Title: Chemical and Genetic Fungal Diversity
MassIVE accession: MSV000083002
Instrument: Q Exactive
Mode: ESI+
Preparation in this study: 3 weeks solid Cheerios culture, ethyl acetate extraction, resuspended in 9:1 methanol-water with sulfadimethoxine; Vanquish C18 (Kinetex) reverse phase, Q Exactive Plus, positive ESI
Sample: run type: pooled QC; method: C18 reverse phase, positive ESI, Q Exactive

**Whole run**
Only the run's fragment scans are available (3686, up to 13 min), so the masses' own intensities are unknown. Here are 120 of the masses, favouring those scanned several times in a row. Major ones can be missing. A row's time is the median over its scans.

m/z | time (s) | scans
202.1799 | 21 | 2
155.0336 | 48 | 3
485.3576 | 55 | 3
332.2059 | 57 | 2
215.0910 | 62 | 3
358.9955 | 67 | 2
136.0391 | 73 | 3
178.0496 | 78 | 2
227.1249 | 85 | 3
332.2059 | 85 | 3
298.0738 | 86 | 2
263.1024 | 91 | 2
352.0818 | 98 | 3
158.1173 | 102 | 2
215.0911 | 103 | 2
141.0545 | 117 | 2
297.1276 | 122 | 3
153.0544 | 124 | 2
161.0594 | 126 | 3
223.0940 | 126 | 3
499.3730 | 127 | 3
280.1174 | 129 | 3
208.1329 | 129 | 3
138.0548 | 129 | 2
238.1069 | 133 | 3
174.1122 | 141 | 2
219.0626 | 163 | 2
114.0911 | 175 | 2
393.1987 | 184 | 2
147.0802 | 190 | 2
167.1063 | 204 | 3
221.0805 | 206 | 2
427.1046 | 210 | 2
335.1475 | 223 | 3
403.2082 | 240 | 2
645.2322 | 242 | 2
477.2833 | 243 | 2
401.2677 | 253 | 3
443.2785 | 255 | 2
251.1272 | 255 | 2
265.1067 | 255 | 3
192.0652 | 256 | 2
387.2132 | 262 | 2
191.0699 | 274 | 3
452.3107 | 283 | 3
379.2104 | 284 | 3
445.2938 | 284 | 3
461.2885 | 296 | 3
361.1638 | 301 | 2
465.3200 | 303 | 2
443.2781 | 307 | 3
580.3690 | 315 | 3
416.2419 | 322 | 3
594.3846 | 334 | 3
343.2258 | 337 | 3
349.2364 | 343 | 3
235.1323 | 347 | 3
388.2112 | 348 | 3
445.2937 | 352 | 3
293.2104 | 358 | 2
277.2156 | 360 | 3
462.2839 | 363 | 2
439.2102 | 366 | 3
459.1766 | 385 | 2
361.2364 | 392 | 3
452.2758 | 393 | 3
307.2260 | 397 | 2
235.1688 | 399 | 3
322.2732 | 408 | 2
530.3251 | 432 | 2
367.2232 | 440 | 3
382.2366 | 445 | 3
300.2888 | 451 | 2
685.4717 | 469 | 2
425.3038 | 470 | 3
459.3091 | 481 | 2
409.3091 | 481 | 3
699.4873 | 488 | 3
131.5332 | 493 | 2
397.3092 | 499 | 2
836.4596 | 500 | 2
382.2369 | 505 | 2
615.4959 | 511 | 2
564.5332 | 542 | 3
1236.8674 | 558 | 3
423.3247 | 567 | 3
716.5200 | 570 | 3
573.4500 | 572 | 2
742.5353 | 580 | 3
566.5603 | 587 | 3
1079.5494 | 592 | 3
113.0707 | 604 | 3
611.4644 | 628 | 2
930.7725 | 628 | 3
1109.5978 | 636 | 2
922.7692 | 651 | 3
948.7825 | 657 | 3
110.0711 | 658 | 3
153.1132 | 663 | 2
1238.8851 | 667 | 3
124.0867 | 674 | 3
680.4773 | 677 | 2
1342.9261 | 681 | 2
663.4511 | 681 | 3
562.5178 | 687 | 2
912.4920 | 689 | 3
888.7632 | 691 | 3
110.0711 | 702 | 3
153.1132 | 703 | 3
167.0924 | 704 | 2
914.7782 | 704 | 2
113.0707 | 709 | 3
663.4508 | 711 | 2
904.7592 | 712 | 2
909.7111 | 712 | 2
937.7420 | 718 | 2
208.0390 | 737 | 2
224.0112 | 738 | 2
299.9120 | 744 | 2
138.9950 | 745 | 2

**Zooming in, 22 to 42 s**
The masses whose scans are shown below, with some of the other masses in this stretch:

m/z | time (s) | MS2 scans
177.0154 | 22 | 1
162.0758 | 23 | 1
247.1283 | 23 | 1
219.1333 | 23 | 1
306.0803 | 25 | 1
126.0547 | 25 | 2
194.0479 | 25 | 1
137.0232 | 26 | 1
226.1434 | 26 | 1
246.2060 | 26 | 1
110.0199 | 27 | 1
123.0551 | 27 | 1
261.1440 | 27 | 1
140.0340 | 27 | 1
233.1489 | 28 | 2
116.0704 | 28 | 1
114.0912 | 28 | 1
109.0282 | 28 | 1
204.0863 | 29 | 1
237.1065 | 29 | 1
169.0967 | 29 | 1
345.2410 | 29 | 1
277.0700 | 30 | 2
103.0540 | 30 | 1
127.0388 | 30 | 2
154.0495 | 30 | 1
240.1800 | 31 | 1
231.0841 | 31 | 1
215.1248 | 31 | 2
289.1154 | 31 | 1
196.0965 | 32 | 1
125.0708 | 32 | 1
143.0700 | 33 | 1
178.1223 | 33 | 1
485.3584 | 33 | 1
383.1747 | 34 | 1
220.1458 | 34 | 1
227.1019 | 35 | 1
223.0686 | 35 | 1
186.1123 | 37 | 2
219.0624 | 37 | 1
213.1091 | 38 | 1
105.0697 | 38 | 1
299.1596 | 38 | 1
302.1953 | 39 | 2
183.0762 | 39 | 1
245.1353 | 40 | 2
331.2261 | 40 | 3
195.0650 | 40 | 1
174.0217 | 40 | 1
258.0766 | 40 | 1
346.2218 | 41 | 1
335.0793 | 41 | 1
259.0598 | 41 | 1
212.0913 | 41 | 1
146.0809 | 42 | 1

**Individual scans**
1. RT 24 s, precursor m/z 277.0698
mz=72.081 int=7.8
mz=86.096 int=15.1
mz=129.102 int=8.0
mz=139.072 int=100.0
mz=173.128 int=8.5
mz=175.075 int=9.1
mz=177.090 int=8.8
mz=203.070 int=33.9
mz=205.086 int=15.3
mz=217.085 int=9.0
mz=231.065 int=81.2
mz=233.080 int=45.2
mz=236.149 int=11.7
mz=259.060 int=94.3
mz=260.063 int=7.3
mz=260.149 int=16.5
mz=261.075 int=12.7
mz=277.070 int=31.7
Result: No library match. No formula scored well. Losses from the precursor: H2O to 259.060, CO2 to 233.080, CH2O2 to 231.065, C2H2O3 to 203.070. By mass alone: 129.102 C6H13N2O+, 86.096 C5H12N+, 72.081 C4H10N+. Possible markers: 86.096 (leucine or isoleucine immonium).

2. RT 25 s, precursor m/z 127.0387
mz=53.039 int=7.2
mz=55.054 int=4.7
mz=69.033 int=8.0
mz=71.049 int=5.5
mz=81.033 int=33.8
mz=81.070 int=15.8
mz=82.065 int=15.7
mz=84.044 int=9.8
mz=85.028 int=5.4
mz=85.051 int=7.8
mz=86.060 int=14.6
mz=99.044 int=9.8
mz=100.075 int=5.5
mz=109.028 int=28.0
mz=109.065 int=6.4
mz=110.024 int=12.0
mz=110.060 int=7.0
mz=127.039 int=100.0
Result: Ion formula C6H7O3+; adduct and structure open.

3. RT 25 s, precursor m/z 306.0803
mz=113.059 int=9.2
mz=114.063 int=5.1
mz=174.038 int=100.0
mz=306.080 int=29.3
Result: [M+Na]+ of C10H13N5O5; probably Guanosine, Nc1nc2c(ncn2C2OC(CO)C(O)C2O)c(=O)[nH]1 or a near isomer. Likely class: Purine nucleosides.
Peak assignments: 113.059 C6H9O2+; 174.038 C5H5N5NaO+; 306.080 C10H13N5NaO5+ precursor
Structure candidates for C10H13N5O5 [M+Na]+, most likely first: Guanosine, Nc1nc2c(ncn2C2OC(CO)C(O)C2O)c(=O)[nH]1: 38%; not listed: 62%

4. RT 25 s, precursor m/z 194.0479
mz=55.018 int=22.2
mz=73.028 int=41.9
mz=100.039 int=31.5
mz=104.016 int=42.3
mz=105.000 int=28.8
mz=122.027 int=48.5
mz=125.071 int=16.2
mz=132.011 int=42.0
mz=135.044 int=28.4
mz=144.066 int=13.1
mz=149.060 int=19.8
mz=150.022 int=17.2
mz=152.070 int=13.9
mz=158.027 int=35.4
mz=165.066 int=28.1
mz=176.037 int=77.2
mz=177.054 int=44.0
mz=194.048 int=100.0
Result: Best ion formula, uncertain: C6H12NO4S+.
Peak assignments: 55.018 C3H3O+; 73.028 C3H5O2+; 100.039 C4H6NO2+ (C2H6O2S lost); 104.016 C3H6NOS+ (C3H6O3 lost); 105.000 C3H5O2S+ (C3H7NO2 lost); 122.027 C3H8NO2S+ (C3H4O2 lost); 132.011 C4H6NO2S+ (C2H6O2 lost); 144.066 C6H10NO3+ (H2OS lost); 150.022 C4H8NO3S+ (C2H4O lost); 158.027 C6H8NO2S+ (2 H2O lost); 176.037 C6H10NO3S+ (H2O lost); 194.048 C6H12NO4S+ precursor

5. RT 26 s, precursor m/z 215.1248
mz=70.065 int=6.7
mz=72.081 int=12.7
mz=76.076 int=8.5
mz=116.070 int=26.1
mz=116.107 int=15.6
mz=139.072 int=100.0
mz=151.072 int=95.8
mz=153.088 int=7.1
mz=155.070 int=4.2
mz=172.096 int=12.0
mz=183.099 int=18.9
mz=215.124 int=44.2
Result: Tentatively 2-N,4-N-bis(methoxymethyl)-1,3,5-triazine-2,4,6-triamine, COCNc1nc(N)nc(NCOC)n1 (C7H14N6O2, [M+H]+). Likely class: Triazines.
Peak assignments: 70.065 C4H8N+; 72.081 C4H10N+; 76.076 C3H10NO+; 183.099 C6H11N6O+ (CH4O lost); 215.124 C7H15N6O2+ precursor
Structure candidates for C7H14N6O2 [M+H]+, most likely first: 2-N,4-N-bis(methoxymethyl)-1,3,5-triazine-2,4,6-triamine, COCNc1nc(N)nc(NCOC)n1: 67%; 2-N,2-N-bis(methoxymethyl)-1,3,5-triazine-2,4,6-triamine, COCN(COC)c1nc(N)nc(N)n1: 10%; not listed: 23%

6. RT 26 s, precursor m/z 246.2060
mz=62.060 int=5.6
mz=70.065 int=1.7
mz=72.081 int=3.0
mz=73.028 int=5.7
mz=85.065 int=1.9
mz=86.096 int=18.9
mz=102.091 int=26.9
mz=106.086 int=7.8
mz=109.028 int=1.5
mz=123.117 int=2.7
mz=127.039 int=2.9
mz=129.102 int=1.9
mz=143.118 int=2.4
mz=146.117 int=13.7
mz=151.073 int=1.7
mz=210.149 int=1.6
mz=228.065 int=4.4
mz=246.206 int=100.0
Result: Best ion formula, uncertain: C13H28NO3+.
Peak assignments: 62.060 C2H8NO+; 70.065 C4H8N+; 72.081 C4H10N+; 73.028 C3H5O2+; 85.065 C5H9O+; 86.096 C5H12N+; 102.091 C5H12NO+; 106.086 C4H12NO2+; 123.117 C9H15+; 146.117 C7H16NO2+; 246.206 C13H28NO3+ precursor
Structure candidates for C13H27NO3 [M+H]+, most likely first: CC1(C)CC(O)CC(C)(C)N1CCOCCO (in silico): 7%; CC(C)(O)CON1C(C)(C)CC(O)CC1(C)C: 4%; not listed: 89%

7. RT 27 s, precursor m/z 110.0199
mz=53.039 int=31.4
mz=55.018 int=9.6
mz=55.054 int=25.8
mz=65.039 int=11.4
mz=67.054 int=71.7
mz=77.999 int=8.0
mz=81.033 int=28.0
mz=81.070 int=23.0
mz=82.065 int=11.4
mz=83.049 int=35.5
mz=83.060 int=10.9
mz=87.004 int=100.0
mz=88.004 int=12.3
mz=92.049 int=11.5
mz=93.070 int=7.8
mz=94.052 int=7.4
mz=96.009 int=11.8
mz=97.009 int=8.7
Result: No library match. No formula scored well. By mass alone: 65.039 C5H5+, 55.018 C3H3O+.

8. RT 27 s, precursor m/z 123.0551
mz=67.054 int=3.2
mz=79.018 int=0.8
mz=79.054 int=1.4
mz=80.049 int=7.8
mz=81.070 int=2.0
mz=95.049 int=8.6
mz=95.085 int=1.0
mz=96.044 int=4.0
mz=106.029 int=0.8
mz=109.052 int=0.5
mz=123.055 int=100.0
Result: Ion formula C6H7N2O+; adduct and structure open. Likely class: Pyridines and derivatives.
Peak assignments: 67.054 C5H7+ (CN2O lost); 79.018 C5H3O+ (CH4N2 lost); 80.049 C5H6N+ (HNCO lost); 96.044 C5H6NO+ (HCN lost); 106.029 C6H4NO+ (NH3 lost); 123.055 C6H7N2O+ precursor

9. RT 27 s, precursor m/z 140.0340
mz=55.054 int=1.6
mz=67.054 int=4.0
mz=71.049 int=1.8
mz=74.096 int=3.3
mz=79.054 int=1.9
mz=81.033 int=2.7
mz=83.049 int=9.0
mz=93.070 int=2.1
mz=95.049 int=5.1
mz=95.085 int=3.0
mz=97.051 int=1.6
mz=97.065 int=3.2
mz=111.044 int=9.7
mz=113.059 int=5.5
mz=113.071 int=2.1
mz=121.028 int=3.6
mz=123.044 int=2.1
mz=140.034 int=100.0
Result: Best ion formula, uncertain: C6H6NO3+. This scan alone may not settle the call.

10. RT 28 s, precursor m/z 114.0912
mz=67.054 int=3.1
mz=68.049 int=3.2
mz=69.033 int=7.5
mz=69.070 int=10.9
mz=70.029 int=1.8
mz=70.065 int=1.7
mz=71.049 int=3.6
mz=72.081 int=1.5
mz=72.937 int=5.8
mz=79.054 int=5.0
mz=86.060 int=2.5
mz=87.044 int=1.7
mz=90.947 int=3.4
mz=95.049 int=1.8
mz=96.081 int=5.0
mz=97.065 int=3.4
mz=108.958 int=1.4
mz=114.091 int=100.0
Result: [M+H]+ of C6H11NO, probably Caprolactam, OC1=NCCCCC1.
Peak assignments: 67.054 C5H7+ (CH5NO lost); 68.049 C4H6N+ (C2H6O lost); 69.033 C4H5O+ (C2H7N lost); 69.070 C5H9+ (CH3NO lost); 70.029 C3H4NO+ (C3H8 lost); 70.065 C4H8N+ (C2H4O lost); 71.049 C4H7O+ (C2H5N lost); 72.081 C4H10N+ (C2H2O lost); 79.054 C6H7+ (H2O + NH3 lost); 86.060 C4H8NO+ (C2H4 lost); 96.081 C6H10N+ (H2O lost); 97.065 C6H9O+ (NH3 lost); 114.091 C6H12NO+ precursor
Structure candidates, most likely first: Caprolactam, OC1=NCCCCC1 as [M+H]+: 71%; Aminocaproic acid, NCCCCCC(=O)O as [M+H-H2O]+: 8%; not listed: 21%

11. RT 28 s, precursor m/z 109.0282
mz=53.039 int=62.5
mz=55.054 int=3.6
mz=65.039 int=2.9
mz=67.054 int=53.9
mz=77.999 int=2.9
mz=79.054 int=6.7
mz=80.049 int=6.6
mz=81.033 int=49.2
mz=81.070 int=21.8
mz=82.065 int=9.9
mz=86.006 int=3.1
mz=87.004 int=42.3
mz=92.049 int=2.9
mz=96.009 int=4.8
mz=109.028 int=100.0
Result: [M+H-H2O]+ of C6H6O3; a weak lead is 5-Hydroxymethyl-2-furancarboxaldehyde, O=Cc1ccc(CO)o1 or something close to it.

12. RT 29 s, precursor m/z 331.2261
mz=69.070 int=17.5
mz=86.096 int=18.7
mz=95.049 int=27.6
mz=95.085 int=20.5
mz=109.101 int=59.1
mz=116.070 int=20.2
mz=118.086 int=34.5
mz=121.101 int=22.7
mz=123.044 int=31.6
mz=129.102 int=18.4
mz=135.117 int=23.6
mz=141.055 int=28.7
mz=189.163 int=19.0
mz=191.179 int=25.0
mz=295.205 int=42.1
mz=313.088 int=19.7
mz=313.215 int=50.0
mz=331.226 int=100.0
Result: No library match. No formula scored well. Losses from the precursor: H2O to 313.215, 2 H2O to 295.205. By mass alone: 141.055 C7H9O3+, 135.117 C10H15+, 129.102 C6H13N2O+, 123.044 C7H7O2+, 121.101 C9H13+, 118.086 C5H12NO2+, 116.070 C5H10NO2+, 109.101 C8H13+, 95.085 C7H11+, 95.049 C6H7O+, 86.096 C5H12N+, 69.070 C5H9+. Possible markers: 86.096 (leucine or isoleucine immonium).

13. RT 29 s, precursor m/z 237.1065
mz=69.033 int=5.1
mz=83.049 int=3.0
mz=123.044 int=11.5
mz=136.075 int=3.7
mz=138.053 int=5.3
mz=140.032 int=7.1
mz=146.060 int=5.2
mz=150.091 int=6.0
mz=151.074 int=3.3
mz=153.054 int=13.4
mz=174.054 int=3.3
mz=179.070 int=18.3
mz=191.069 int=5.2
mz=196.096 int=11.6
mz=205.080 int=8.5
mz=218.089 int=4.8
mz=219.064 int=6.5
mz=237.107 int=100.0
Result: Comes out with scan 5, and together they fit one molecule, C7H14N6O2, as [M+H]+ there and [M+Na]+ here. The ion is then C7H14N6NaO2+.

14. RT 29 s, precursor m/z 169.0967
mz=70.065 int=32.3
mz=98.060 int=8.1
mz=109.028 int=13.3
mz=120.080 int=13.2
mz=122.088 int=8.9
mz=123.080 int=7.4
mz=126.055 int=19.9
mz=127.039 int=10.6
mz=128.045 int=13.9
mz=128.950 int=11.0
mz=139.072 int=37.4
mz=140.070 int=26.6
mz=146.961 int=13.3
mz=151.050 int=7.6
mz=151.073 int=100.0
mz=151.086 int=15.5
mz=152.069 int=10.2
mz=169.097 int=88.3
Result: Best ion formula, uncertain: C8H13N2O2+.

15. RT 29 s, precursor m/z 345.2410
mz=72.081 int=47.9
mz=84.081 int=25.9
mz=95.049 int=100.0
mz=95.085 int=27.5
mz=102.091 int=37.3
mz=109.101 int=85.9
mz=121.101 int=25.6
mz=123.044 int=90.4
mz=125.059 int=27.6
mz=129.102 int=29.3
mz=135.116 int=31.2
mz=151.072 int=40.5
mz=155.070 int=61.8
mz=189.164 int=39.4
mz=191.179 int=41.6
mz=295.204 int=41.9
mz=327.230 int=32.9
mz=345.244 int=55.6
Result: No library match. No formula scored well. Losses from the precursor: H2O to 327.230. By mass alone: 155.070 C8H11O3+, 135.116 C10H15+, 129.102 C6H13N2O+, 125.059 C7H9O2+, 123.044 C7H7O2+, 121.101 C9H13+, 109.101 C8H13+, 102.091 C5H12NO+, 95.085 C7H11+, 95.049 C6H7O+, 84.081 C5H10N+, 72.081 C4H10N+. Possible markers: 84.081 (lysine or pipecolate immonium).

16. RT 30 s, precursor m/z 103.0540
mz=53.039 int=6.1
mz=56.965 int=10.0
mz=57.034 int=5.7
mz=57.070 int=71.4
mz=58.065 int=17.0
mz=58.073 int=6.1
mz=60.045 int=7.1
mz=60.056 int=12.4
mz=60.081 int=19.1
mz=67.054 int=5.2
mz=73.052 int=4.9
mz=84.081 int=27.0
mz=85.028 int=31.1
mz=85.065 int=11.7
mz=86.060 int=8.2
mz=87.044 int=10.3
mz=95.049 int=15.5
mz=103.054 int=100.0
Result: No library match. No formula scored well. By mass alone: 53.039 C4H5+.

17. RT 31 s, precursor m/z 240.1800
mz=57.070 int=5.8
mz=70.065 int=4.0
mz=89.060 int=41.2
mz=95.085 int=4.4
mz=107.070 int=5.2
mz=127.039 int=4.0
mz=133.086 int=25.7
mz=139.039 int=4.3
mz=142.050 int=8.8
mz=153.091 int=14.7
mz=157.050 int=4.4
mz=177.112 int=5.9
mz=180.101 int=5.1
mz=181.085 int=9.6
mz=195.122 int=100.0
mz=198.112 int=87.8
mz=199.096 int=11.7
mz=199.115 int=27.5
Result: Ion C10H26NO5+, likely [M+NH4]+ of C10H22O5; structure open. Some main peaks are unassigned, so the spectrum may be mixed.

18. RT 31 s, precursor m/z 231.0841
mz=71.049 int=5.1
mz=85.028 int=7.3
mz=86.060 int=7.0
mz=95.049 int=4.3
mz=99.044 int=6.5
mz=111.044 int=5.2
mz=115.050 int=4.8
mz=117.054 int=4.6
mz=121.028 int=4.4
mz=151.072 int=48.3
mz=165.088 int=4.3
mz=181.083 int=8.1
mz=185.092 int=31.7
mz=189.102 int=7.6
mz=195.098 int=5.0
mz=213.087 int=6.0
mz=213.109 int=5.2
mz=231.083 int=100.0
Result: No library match. No formula scored well. By mass alone: 117.054 C5H9O3+, 115.050 C4H7N2O2+, 111.044 C6H7O2+, 95.049 C6H7O+, 86.060 C4H8NO+, 71.049 C4H7O+.

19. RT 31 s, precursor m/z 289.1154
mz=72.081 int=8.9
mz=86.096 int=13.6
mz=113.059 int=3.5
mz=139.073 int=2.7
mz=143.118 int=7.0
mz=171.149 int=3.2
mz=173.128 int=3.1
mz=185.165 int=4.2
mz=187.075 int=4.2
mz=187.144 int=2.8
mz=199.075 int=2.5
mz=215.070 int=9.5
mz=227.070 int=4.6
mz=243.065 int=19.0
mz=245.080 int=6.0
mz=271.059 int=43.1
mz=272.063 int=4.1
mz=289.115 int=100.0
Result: Best ion formula, uncertain: C13H18N2NaO4+. This ion alone may not settle the call.

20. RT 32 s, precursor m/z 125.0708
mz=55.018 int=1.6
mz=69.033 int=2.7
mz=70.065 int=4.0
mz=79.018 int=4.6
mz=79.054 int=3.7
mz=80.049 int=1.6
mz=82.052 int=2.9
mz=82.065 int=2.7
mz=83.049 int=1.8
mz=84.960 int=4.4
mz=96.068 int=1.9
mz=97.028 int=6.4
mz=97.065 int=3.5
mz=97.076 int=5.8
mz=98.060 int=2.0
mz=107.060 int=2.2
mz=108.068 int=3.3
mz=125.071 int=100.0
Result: Ion C6H9N2O+, likely [M+H]+ of C6H8N2O; structure open.
Peak assignments: 55.018 C3H3O+ (C3H6N2 lost); 69.033 C4H5O+ (C2H4N2 lost); 70.065 C4H8N+ (C2HNO lost); 79.018 C5H3O+ (CH6N2 lost); 80.049 C5H6N+ (CH3NO lost); 82.065 C5H8N+ (HNCO lost); 83.049 C5H7O+ (CH2N2 lost); 97.076 C5H9N2+ (CO lost); 98.060 C5H8NO+ (HCN lost); 107.060 C6H7N2+ (H2O lost); 108.068 C6H8N2+•; 125.071 C6H9N2O+ precursor

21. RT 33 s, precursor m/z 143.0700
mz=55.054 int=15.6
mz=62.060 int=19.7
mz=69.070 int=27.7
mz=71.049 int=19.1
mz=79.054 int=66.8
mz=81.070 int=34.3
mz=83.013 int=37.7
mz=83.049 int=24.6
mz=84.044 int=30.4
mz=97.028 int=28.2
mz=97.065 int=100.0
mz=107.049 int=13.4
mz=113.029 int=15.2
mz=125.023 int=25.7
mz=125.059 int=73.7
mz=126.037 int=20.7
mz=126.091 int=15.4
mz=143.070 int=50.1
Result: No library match. No formula scored well. Losses from the precursor: H2O to 125.059, CH2O2 to 97.065, C2H6O to 97.028, CH2O2 + H2O to 79.054. By mass alone: 125.059 C7H9O2+, 97.065 C6H9O+, 97.028 C5H5O2+, 84.044 C4H6NO+, 83.049 C5H7O+, 83.013 C4H3O2+, 81.070 C6H9+, 79.054 C6H7+, 71.049 C4H7O+, 69.070 C5H9+, 62.060 C2H8NO+, 55.054 C4H7+. Possible markers: 84.044 (glutamate or glutamine fragment).

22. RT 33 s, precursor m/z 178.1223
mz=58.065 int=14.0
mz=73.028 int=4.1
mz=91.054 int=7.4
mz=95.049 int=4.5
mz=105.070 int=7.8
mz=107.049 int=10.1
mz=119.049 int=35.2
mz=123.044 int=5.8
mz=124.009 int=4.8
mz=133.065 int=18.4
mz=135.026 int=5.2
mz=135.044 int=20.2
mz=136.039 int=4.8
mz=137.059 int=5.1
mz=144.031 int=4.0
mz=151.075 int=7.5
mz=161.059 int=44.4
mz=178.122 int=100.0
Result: Ion formula C11H16NO+; adduct and structure open.

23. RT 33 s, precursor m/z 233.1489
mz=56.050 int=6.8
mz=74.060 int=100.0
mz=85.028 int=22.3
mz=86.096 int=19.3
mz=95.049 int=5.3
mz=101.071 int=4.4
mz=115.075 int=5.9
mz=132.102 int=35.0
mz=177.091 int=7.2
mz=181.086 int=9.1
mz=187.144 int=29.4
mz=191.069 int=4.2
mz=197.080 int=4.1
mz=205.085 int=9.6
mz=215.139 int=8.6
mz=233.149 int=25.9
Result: Ion C10H21N2O4+, likely [M+H]+ of C10H20N2O4; structure open. Likely class: Carboxylic acids and derivatives.
Peak assignments: 56.050 C3H6N+; 74.060 C3H8NO+; 85.028 C4H5O2+; 86.096 C5H12N+; 95.049 C6H7O+; 101.071 C4H9N2O+; 115.075 C6H11O2+; 132.102 C6H14NO2+; 187.144 C9H19N2O2+ (CH2O2 lost); 215.139 C10H19N2O3+ (H2O lost); 233.149 C10H21N2O4+ precursor

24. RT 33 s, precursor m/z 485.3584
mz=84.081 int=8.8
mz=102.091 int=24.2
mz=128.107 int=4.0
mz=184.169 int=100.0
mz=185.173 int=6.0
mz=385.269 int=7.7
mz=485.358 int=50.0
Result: Best ion formula, uncertain: C26H49N2O6+.
Peak assignments: 84.081 C5H10N+; 102.091 C5H12NO+; 128.107 C7H14NO+; 184.169 C11H22NO+; 385.269 C20H37N2O5+; 485.358 C26H49N2O6+ precursor
Structure candidates for C26H48N2O6 [M+H]+, most likely first: CC1(C)CC(O)CC(C)(C)N1CCOC(=O)CCC(=O)OCCN1C(C)(C)CC(O)CC1(C)C (in silico): 16%; not listed: 84%

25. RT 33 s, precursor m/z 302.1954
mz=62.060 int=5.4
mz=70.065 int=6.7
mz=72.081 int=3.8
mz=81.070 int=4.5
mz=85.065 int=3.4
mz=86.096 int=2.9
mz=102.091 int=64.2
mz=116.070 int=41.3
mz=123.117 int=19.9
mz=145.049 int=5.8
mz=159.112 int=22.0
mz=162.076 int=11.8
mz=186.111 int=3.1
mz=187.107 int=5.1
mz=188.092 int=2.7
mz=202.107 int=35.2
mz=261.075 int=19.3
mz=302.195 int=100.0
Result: [M+H]+ of C15H27NO5; a weak lead is CC1(C)CC(O)CC(C)(C)N1CCOC(=O)CCC(=O)O or something close to it.
Peak assignments: 62.060 C2H8NO+; 70.065 C4H8N+; 72.081 C4H10N+; 81.070 C6H9+; 85.065 C5H9O+; 86.096 C5H12N+; 102.091 C5H12NO+; 116.070 C5H10NO2+; 123.117 C9H15+; 145.049 C6H9O4+; 162.076 C6H12NO4+; 186.111 C9H16NO3+; 202.107 C9H16NO4+; 302.195 C15H28NO5+ precursor
Structure candidates for C15H27NO5 [M+H]+, most likely first: CC1(C)CC(O)CC(C)(C)N1CCOC(=O)CCC(=O)O: 35%; CC1(C)CC(OC(=O)CCC(=O)O)CC(C)(C)N1CCO: 5%; CC1(C)CC(O)CC(C)(C)N1CCOC(=O)CCOC=O: 3%; not listed: 57%

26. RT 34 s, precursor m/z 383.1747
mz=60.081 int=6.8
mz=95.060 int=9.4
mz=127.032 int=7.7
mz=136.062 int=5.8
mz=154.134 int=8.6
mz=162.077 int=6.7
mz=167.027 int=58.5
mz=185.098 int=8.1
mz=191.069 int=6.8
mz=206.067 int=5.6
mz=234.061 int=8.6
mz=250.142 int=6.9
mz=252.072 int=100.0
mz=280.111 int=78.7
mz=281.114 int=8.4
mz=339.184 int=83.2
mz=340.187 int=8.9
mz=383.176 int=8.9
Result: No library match. No formula scored well. Losses from the precursor: CO2 to 339.184. By mass alone: 162.077 C7H8N5+, 154.134 C8H16N3+, 136.062 C5H6N5+, 95.060 C5H7N2+, 60.081 C3H10N+.

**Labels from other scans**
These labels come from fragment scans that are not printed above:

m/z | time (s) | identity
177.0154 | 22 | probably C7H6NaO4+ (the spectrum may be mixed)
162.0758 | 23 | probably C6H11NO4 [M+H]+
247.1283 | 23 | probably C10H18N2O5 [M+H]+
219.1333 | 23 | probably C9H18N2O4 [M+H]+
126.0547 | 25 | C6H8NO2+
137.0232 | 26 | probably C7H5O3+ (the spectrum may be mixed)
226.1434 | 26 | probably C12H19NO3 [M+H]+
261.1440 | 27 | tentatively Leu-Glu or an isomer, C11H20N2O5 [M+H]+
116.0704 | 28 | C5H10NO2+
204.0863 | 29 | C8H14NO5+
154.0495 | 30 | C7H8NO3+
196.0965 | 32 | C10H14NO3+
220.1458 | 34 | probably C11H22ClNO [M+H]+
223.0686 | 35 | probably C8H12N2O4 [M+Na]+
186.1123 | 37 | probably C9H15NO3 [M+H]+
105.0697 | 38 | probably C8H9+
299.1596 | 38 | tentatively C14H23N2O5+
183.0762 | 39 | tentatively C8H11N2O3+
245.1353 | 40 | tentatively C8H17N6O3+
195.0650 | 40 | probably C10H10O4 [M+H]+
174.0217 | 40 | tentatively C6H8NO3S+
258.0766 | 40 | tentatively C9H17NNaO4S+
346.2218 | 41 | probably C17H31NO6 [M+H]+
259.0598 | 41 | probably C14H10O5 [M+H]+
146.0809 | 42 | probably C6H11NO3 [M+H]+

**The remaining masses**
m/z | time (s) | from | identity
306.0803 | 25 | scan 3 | likely Guanosine or an isomer, C10H13N5O5 [M+Na]+
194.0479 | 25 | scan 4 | tentatively C6H12NO4S+
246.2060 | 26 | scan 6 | tentatively C13H28NO3+
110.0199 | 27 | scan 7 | no label
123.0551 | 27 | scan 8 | C6H7N2O+
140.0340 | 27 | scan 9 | tentatively C6H6NO3+
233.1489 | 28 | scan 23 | probably C10H20N2O4 [M+H]+
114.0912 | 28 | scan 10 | likely Caprolactam, C6H11NO [M+H]+, usually a lab contaminant
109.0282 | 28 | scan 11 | tentatively 5-Hydroxymethyl-2-furancarboxaldehyde or an isomer, C6H6O3 [M+H-H2O]+
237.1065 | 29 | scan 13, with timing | probably [M+Na]+ of the molecule that gives 215.1248 (C7H14N6O2), usually a lab contaminant
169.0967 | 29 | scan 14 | tentatively C8H13N2O2+
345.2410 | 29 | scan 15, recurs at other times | no label (perhaps background, or a peak's tail)
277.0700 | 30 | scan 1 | no label
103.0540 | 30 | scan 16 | no label
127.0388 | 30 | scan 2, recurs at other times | probably C6H7O3+ (perhaps background, or a peak's tail)
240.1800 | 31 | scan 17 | probably C10H22O5 [M+NH4]+ (the spectrum may be mixed)
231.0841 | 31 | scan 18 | no label
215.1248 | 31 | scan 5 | tentatively 2-N,4-N-bis(methoxymethyl)-1,3,5-triazine-2,4,6-triamine, C7H14N6O2 [M+H]+, usually a lab contaminant
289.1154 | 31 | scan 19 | tentatively C13H18N2NaO4+
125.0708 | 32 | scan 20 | probably C6H8N2O [M+H]+
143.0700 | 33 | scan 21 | no label
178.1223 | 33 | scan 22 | probably C11H16NO+
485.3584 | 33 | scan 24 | tentatively C26H49N2O6+
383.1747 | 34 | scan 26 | no label
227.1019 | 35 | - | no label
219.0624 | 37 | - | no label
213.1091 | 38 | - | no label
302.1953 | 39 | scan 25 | tentatively CC1(C)CC(O)CC(C)(C)N1CCOC(=O)CCC(=O)O or an isomer, C15H27NO5 [M+H]+, usually a lab contaminant
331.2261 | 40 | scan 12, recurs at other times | no label (perhaps background, or a peak's tail)
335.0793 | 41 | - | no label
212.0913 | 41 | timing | probably [M+NH4]+ of the molecule that gives 195.0650 (C10H10O4)

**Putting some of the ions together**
- At 31 s, 2 masses probably come from one molecule, tentatively 2-N,4-N-bis(methoxymethyl)-1,3,5-triazine-2,4,6-triamine (C7H14N6O2), usually a lab contaminant: 215.1248 [M+H]+ and 237.1065 [M+Na]+.
- At 40 s, 2 masses probably come from one molecule, C10H10O4: 195.0650 [M+H]+ and 212.0913 [M+NH4]+.